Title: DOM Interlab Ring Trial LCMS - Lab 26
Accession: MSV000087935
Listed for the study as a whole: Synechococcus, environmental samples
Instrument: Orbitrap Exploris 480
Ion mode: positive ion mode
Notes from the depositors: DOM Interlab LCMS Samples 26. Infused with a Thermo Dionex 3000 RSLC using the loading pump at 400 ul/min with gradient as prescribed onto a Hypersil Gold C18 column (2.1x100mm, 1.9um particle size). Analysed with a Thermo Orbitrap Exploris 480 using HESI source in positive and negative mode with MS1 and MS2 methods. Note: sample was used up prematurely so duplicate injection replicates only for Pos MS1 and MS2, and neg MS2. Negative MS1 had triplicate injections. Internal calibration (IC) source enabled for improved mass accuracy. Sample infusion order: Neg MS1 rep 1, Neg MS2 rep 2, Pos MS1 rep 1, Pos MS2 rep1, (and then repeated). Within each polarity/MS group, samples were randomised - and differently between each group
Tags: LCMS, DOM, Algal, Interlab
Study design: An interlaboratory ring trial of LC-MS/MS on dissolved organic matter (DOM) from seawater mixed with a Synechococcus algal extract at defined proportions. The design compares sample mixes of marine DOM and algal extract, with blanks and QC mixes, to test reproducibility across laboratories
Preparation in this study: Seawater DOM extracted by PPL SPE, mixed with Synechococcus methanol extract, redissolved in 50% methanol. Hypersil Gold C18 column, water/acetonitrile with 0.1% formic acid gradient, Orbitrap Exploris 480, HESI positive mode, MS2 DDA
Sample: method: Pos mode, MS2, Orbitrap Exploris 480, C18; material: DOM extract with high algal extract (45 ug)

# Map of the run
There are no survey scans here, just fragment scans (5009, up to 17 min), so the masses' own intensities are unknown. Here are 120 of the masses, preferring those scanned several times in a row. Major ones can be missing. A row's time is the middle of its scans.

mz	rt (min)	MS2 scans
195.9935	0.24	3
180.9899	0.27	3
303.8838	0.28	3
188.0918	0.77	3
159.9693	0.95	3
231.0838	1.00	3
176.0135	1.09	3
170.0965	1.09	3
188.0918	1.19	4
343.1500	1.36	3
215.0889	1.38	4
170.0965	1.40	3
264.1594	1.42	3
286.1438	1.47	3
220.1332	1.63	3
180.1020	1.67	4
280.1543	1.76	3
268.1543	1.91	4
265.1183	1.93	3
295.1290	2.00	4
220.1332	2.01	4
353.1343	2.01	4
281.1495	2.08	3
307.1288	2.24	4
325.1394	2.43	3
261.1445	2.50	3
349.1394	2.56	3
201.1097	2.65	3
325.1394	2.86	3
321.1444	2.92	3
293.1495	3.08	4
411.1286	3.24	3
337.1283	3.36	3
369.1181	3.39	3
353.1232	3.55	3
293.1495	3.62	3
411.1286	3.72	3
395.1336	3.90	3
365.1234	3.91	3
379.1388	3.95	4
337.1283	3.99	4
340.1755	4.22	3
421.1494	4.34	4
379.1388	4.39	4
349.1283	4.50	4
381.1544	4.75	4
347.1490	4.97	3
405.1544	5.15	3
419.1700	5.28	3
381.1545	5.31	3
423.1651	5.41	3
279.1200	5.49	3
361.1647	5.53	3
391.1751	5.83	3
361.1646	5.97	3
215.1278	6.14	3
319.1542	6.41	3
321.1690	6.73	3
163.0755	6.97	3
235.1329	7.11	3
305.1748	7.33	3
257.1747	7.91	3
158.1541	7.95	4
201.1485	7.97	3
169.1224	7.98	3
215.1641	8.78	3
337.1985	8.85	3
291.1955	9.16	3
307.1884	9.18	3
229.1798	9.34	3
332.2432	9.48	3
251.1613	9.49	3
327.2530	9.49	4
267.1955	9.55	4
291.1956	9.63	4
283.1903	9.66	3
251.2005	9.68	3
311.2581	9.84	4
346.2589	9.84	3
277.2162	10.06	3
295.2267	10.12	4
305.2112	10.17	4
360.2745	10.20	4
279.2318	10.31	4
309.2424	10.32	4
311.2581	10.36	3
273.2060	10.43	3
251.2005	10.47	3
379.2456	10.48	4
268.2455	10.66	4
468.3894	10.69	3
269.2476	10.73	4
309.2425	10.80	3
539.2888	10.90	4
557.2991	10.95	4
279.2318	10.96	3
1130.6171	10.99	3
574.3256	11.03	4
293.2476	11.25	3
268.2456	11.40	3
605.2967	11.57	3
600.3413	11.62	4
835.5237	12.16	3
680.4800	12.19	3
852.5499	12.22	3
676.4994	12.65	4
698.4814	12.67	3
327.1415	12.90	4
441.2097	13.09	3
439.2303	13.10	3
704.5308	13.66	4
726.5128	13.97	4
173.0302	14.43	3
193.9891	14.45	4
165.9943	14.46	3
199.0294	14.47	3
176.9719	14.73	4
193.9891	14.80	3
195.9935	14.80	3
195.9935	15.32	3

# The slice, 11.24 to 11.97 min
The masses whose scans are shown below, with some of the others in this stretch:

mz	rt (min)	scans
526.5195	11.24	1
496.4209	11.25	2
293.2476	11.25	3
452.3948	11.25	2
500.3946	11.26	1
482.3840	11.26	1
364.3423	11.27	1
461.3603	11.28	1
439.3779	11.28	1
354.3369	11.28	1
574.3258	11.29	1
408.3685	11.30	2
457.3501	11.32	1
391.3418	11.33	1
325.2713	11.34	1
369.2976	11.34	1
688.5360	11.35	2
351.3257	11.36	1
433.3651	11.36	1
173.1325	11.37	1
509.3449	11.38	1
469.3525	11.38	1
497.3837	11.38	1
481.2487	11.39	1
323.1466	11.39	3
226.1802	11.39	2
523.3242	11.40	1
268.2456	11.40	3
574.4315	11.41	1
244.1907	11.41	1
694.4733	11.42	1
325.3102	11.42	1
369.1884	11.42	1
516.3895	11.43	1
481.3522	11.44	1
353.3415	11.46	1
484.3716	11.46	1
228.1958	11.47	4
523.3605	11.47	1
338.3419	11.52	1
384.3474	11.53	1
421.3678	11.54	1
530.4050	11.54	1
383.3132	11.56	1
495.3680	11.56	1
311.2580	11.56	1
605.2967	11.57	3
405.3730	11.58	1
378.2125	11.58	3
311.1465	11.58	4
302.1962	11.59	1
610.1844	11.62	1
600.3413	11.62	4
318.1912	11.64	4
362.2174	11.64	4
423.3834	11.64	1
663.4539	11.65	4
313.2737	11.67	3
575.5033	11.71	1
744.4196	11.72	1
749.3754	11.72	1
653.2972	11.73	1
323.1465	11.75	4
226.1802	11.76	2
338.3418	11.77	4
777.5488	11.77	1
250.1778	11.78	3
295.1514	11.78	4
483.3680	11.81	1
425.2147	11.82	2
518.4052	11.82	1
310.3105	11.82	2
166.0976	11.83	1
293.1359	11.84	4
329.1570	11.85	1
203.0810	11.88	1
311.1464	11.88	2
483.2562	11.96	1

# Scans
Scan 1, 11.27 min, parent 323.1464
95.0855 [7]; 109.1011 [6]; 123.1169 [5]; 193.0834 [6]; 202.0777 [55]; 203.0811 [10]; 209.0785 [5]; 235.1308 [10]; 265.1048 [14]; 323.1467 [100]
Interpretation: Best ion formula, uncertain: C15H24NaO6+.

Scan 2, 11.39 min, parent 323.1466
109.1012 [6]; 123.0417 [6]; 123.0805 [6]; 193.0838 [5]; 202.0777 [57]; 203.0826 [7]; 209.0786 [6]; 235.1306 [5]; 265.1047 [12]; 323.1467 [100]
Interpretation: Best ion formula, uncertain: C15H24NaO6+.

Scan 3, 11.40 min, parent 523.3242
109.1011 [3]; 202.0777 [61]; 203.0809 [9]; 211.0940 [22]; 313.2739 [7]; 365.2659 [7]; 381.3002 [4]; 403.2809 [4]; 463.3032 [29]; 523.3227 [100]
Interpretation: Likely formula C27H48O8 ([M+Na]+, ion C27H48NaO8+). This scan alone may not settle the call.

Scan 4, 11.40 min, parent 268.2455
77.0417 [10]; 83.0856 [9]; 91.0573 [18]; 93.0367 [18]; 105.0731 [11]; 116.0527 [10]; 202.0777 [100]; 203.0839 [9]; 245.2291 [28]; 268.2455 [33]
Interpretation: Not annotated.

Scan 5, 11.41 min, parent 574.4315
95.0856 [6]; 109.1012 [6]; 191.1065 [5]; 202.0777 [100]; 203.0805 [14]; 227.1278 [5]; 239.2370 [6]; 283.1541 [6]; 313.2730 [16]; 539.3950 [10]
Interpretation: Neutral losses: H2O + NH3 to 539.3950. By mass alone: 109.1012 C8H13+, 95.0856 C7H11+.

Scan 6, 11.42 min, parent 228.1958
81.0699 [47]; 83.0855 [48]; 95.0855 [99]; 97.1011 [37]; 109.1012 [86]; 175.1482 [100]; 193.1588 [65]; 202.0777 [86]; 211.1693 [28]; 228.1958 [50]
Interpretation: The ion is C13H26NO2+. Likely class: Fatty Acyls.

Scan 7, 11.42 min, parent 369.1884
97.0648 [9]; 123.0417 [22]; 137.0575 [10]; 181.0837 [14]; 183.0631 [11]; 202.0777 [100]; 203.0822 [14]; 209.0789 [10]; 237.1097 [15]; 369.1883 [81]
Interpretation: Fragment formulas: 237.1097 C11H18NaO4+, 183.0631 C7H12NaO4+, 181.0837 C8H14NaO3+, 123.0417 C5H8NaO2+. Best ion formula, uncertain: C17H30NaO7+.

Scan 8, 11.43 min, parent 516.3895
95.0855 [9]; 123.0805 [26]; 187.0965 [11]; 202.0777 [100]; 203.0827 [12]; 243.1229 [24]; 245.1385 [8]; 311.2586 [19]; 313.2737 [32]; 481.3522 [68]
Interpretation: Assigned product ions: 481.3522 C28H49O6+, 313.2737 C19H37O3+, 243.1229 C12H19O5+. The ion is C28H54NO7+. Likely class: Glycerolipids.

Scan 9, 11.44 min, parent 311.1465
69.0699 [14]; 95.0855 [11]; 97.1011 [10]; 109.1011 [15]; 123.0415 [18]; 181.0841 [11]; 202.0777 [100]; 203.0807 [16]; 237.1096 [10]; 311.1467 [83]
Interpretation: Best ion formula, uncertain: C14H24NaO6+.

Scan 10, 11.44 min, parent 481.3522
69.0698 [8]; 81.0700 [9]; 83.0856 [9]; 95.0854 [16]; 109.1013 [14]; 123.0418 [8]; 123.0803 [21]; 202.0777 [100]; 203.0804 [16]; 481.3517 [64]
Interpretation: By mass alone: 109.1013 C8H13+, 95.0854 C7H11+, 83.0856 C6H11+, 81.0700 C6H9+, 69.0698 C5H9+.

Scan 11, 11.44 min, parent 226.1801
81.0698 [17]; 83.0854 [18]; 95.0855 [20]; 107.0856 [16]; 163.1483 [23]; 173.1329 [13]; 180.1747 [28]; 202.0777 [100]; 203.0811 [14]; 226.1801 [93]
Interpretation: The ion is C13H24NO2+.

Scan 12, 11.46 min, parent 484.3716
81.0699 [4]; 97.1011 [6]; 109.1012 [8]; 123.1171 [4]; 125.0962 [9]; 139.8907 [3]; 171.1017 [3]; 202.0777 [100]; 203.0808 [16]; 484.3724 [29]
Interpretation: By mass alone: 125.0962 C8H13O+, 109.1012 C8H13+, 97.1011 C7H13+.

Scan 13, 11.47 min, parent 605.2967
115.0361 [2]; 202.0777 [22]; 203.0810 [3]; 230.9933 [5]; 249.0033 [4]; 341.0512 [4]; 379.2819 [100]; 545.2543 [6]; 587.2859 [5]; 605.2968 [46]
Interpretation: No annotation.

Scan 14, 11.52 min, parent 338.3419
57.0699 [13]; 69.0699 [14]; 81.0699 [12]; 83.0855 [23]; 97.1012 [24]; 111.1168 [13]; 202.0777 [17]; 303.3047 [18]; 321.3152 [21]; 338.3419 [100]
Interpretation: The ion is C22H44NO+. Likely class: Fatty Acyls.

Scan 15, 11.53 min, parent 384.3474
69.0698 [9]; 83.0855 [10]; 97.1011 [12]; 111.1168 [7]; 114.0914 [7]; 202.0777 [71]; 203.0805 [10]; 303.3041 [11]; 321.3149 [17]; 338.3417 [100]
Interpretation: Likely formula C23H45NO3 ([M+H]+, ion C23H46NO3+).

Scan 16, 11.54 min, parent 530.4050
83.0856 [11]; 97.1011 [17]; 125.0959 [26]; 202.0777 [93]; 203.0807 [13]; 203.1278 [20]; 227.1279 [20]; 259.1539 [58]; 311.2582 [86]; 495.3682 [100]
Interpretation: Likely formula C29H52O7 ([M+NH4]+, ion C29H56NO7+). Likely class: Glycerolipids.

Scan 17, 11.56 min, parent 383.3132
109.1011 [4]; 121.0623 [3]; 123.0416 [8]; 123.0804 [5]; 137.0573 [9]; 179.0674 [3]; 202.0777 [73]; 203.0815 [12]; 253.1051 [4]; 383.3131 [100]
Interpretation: By mass alone: 109.1011 C8H13+.

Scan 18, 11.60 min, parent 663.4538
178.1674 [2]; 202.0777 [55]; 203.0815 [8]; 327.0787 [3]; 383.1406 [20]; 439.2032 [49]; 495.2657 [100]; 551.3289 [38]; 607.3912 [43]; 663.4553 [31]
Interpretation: Peaks explained: 495.2657 C30H40O4P+, 439.2032 C26H32O4P+. Tentative: Tris(2,4-di-tert-butylphenyl)phosphate (C42H63O4P, [M+H]+), CC(C)(C)c1ccc(OP(=O)(Oc2ccc(C(C)(C)C)cc2C(C)(C)C)Oc2ccc(C(C)(C)C)cc2C(C)(C)C)c(C(C)(C)C)c1, or a close isomer. (Organic phosphoric acids and derivatives)

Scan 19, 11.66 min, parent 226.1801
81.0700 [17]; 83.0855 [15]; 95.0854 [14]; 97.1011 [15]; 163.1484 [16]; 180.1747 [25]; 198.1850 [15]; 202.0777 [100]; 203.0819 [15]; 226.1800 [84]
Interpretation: Fragments: 180.1747 C12H22N+, 81.0700 C6H9+. The ion is C13H24NO2+.

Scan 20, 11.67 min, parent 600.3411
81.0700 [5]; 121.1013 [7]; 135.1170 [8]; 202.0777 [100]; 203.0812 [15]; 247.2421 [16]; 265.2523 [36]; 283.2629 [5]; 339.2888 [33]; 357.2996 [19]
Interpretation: Best ion formula, uncertain: C27H54NO11S+. The call may need more than this one scan.

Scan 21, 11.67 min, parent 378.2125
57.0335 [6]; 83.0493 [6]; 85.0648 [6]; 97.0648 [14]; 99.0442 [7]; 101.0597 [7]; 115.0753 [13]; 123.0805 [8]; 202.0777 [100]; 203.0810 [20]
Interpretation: Best ion formula, uncertain: C17H32NO8+.
Candidates for C17H28O8 [M+NH4]+, with the chance of each: C(OCC(COCC1CO1)(COCC1CO1)COCC1CO1)C1CO1 0.19; not listed 0.81

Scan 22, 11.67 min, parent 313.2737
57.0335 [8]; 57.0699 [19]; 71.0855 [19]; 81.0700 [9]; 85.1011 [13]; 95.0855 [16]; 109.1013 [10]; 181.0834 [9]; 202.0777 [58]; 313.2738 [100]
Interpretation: The ion is C19H37O3+.

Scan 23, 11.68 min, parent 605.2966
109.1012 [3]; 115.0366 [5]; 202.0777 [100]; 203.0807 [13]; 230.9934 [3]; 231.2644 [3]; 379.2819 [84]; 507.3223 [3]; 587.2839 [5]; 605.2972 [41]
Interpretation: Tentative formulas, best first: C30H47ClN2NaO7+, score 0.31.

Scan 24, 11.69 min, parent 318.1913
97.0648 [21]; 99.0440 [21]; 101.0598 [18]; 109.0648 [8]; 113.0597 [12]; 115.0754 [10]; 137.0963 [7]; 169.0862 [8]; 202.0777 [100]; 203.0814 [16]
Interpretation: Best ion formula, uncertain: C15H28NO6+. The call may need more than this one scan. Some main peaks are unassigned, so the spectrum may be mixed.

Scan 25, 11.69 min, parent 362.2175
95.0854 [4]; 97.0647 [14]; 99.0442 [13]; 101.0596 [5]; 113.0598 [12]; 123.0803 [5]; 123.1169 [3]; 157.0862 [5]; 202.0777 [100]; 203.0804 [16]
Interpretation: Best ion formula, uncertain: C17H32NO7+. This ion alone may not settle the call. Some main peaks are unassigned, so the spectrum may be mixed.

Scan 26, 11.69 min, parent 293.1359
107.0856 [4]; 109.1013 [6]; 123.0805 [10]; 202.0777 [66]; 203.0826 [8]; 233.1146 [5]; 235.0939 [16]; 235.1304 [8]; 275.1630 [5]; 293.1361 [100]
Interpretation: Best ion formula, uncertain: C14H22NaO5+. The call may need more than this one scan.

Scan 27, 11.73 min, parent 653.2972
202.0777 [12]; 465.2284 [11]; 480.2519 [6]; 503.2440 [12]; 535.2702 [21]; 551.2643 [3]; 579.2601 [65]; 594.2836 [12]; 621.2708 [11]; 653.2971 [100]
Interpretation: Likely formula C37H40N4O7 ([M+H]+, ion C37H41N4O7+). Likely class: Tetrapyrroles and derivatives.
Candidates for C37H40N4O7 [M+H]+, with the chance of each: C=Cc1c(C)c2cc3nc(c4c5nc(cc6[nH]c(cc1[nH]2)c(C)c6CC)C(C)=C5C(=O)OC4(OC)C(=O)OC)C(CCC(=O)OC)C3C 0.30; C=Cc1c2[nH]c(c1C)C=C1N=C(C(=C(O)C(=O)OC)C3=NC(=CC4=NC(=C2)C(C)=C4CC)C(C)=C3C(=O)OC)C(CCC(=O)OC)C1C 0.24; CCC1=C(C=O)c2cc3[nH]c(cc4nc(c5c6[nH]c(cc1n2)c(C)c6C(=O)C5(OC)C(=O)OC)C(CCC(=O)OC)C4C)c(C)c3CC (in silico) 0.03; not listed 0.43

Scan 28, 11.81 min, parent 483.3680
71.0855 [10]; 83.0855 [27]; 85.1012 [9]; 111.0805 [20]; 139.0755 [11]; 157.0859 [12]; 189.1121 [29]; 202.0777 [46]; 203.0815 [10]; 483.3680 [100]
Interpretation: By mass alone: 157.0859 C8H13O3+, 139.0755 C8H11O2+, 111.0805 C7H11O+, 83.0855 C6H11+, 71.0855 C5H11+.

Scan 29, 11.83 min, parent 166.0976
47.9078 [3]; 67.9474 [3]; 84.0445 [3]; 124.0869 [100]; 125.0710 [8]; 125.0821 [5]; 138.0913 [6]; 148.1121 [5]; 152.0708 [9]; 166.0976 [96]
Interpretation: Likely formula C8H11N3O ([M+H]+, ion C8H12N3O+). Likely class: Organonitrogen compounds.
Candidates for C8H11N3O [M+H]+, with the chance of each: N-(2,5-dimethylpyrimidin-4-yl)acetamide, CC(=O)Nc1nc(C)ncc1C (in silico) 0.08; N-(2,6-dimethylpyrimidin-4-yl)acetamide, CC(=O)Nc1cc(C)nc(C)n1 (in silico) 0.06; N-(4,6-dimethylpyrimidin-2-yl)acetamide, CC(=O)Nc1nc(C)cc(C)n1 0.06; not listed 0.80

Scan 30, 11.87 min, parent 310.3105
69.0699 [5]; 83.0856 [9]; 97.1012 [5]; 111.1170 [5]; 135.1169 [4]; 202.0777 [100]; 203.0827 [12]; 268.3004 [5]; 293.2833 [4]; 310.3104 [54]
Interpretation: The ion is C20H40NO+. This scan alone may not settle the call. Some main peaks are unassigned, so the spectrum may be mixed.

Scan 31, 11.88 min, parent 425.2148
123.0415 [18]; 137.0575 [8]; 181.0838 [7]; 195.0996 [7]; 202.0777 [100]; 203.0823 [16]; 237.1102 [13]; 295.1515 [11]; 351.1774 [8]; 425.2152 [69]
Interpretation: Likely formula C20H34O8 ([M+Na]+, ion C20H34NaO8+). This scan alone may not settle the call.

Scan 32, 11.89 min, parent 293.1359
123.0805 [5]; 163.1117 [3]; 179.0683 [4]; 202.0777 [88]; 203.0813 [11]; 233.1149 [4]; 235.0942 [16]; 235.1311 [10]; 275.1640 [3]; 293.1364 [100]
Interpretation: Best ion formula, uncertain: C14H22NaO5+. The call may need more than this one scan.

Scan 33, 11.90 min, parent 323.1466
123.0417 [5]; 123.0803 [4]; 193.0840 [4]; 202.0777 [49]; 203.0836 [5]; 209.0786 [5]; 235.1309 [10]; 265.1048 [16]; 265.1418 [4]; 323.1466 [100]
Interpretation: Best ion formula, uncertain: C15H24NaO6+.

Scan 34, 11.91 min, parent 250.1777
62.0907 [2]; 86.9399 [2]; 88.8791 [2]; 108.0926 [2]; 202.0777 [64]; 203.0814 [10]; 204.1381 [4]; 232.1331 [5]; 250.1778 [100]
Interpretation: The ion is C13H25NNaO2+. This ion alone may not settle the call.

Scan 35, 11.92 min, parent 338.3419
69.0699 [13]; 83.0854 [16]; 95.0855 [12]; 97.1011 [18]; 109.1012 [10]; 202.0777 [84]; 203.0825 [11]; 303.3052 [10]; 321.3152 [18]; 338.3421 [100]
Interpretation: The ion is C22H44NO+.

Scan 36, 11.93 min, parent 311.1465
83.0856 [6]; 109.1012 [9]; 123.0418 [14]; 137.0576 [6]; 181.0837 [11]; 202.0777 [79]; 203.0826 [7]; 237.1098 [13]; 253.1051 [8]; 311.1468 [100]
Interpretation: Fragment formulas: 237.1098 C11H18NaO4+, 123.0418 C5H8NaO2+. Best ion formula, uncertain: C14H24NaO6+.

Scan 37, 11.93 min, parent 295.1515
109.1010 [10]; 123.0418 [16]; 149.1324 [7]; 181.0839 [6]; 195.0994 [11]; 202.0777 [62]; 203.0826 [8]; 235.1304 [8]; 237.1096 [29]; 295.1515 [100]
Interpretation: Likely magnesium adduct ion: MgC16H24O2Na+.

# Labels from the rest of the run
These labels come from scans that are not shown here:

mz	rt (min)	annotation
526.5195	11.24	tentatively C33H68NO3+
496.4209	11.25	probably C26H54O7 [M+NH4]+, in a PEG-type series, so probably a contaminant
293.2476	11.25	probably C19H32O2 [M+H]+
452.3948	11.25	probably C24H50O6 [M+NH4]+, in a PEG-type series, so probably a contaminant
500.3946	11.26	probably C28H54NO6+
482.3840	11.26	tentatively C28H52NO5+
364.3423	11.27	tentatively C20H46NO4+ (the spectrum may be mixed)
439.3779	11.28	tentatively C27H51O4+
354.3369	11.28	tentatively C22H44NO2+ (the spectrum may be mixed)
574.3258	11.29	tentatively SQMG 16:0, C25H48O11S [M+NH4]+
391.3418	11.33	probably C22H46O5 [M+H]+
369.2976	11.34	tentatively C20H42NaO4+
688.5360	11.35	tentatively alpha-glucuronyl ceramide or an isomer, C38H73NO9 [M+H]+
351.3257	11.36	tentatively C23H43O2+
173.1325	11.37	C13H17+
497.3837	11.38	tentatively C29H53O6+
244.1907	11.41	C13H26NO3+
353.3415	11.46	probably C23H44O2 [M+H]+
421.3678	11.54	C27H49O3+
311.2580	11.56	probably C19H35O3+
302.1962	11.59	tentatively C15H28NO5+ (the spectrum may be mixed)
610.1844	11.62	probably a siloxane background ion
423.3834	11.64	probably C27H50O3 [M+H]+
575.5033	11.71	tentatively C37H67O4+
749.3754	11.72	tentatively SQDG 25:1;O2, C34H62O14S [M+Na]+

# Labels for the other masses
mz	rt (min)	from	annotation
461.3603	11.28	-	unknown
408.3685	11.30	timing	probably [M+NH4]+ of the molecule that gives 391.3418 (C22H46O5)
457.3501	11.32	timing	probably [M+Na]+ of the molecule that gives 452.3948 (C24H50O6), in a PEG-type series, so probably a contaminant
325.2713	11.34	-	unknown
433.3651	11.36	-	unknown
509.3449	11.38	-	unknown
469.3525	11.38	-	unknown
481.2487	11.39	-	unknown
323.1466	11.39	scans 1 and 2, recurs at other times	tentatively C15H24NaO6+ (perhaps background, or a peak's tail)
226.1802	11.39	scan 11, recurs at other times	C13H24NO2+ (perhaps background, or a peak's tail)
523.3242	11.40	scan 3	probably C27H48O8 [M+Na]+
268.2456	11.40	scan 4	unknown
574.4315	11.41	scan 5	unknown
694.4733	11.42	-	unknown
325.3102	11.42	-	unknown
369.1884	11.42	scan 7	tentatively C17H30NaO7+
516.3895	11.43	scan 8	C28H54NO7+
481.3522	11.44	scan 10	unknown
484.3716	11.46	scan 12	unknown
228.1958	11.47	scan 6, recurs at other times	C13H26NO2+ (perhaps background, or a peak's tail)
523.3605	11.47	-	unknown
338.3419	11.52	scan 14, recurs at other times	C22H44NO+ (perhaps background, or a peak's tail)
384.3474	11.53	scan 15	probably C23H45NO3 [M+H]+
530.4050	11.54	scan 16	probably C29H52O7 [M+NH4]+
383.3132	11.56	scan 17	unknown
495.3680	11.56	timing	probably [M+H-H2O]+ of the molecule that gives 530.4050 (C29H52O7)
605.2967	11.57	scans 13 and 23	unknown
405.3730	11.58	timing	probably [M+H-H2O]+ of the molecule that gives 423.3834 (C27H50O3)
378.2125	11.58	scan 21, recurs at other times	tentatively C17H32NO8+ (perhaps background, or a peak's tail)
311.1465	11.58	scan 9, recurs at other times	tentatively C14H24NaO6+ (perhaps background, or a peak's tail)
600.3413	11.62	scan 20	tentatively C27H54NO11S+
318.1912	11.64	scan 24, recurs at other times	tentatively C15H28NO6+ (the spectrum may be mixed) (perhaps background, or a peak's tail)
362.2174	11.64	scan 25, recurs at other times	tentatively C17H32NO7+ (the spectrum may be mixed) (perhaps background, or a peak's tail)
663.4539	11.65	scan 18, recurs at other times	tentatively Tris(2,4-di-tert-butylphenyl)phosphate or an isomer, C42H63O4P [M+H]+, usually a lab contaminant (perhaps background, or a peak's tail)
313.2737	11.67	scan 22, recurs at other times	C19H37O3+ (perhaps background, or a peak's tail)
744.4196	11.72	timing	probably [M+NH4]+ of the molecule that gives 749.3754 (tentatively SQDG 25:1;O2)
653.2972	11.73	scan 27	probably C37H40N4O7 [M+H]+
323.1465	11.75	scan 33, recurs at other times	tentatively C15H24NaO6+ (perhaps background, or a peak's tail)
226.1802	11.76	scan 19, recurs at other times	C13H24NO2+ (perhaps background, or a peak's tail)
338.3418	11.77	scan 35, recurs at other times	C22H44NO+ (perhaps background, or a peak's tail)
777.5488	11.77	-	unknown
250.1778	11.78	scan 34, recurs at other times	probably C13H25NNaO2+ (perhaps background, or a peak's tail)
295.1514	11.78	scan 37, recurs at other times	probably a magnesium adduct ion (perhaps background, or a peak's tail)
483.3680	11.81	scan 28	unknown
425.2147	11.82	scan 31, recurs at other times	probably C20H34O8 [M+Na]+ (perhaps background, or a peak's tail)
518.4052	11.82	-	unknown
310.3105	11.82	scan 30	probably C20H40NO+ (the spectrum may be mixed)
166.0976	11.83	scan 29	probably C8H11N3O [M+H]+
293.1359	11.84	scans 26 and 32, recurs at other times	tentatively C14H22NaO5+ (perhaps background, or a peak's tail)
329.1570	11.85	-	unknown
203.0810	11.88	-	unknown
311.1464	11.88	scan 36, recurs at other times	tentatively C14H24NaO6+ (perhaps background, or a peak's tail)
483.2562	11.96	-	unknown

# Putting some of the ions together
- At 11.25 min, 2 masses probably come from one molecule, C24H50O6, in a PEG-type series, so probably a contaminant: 452.3948 [M+NH4]+ and 457.3501 [M+Na]+.
- At 11.33 min, 2 masses probably come from one molecule, C22H46O5: 391.3418 [M+H]+ and 408.3685 [M+NH4]+.
- At 11.54 min, 2 masses probably come from one molecule, C29H52O7: 530.4050 [M+NH4]+ and 495.3680 [M+H-H2O]+.
- At 11.64 min, 2 masses probably come from one molecule, C27H50O3: 423.3834 [M+H]+ and 405.3730 [M+H-H2O]+.
- At 11.72 min, 2 masses probably come from one molecule, tentatively SQDG 25:1;O2 (C34H62O14S): 749.3754 [M+Na]+ and 744.4196 [M+NH4]+.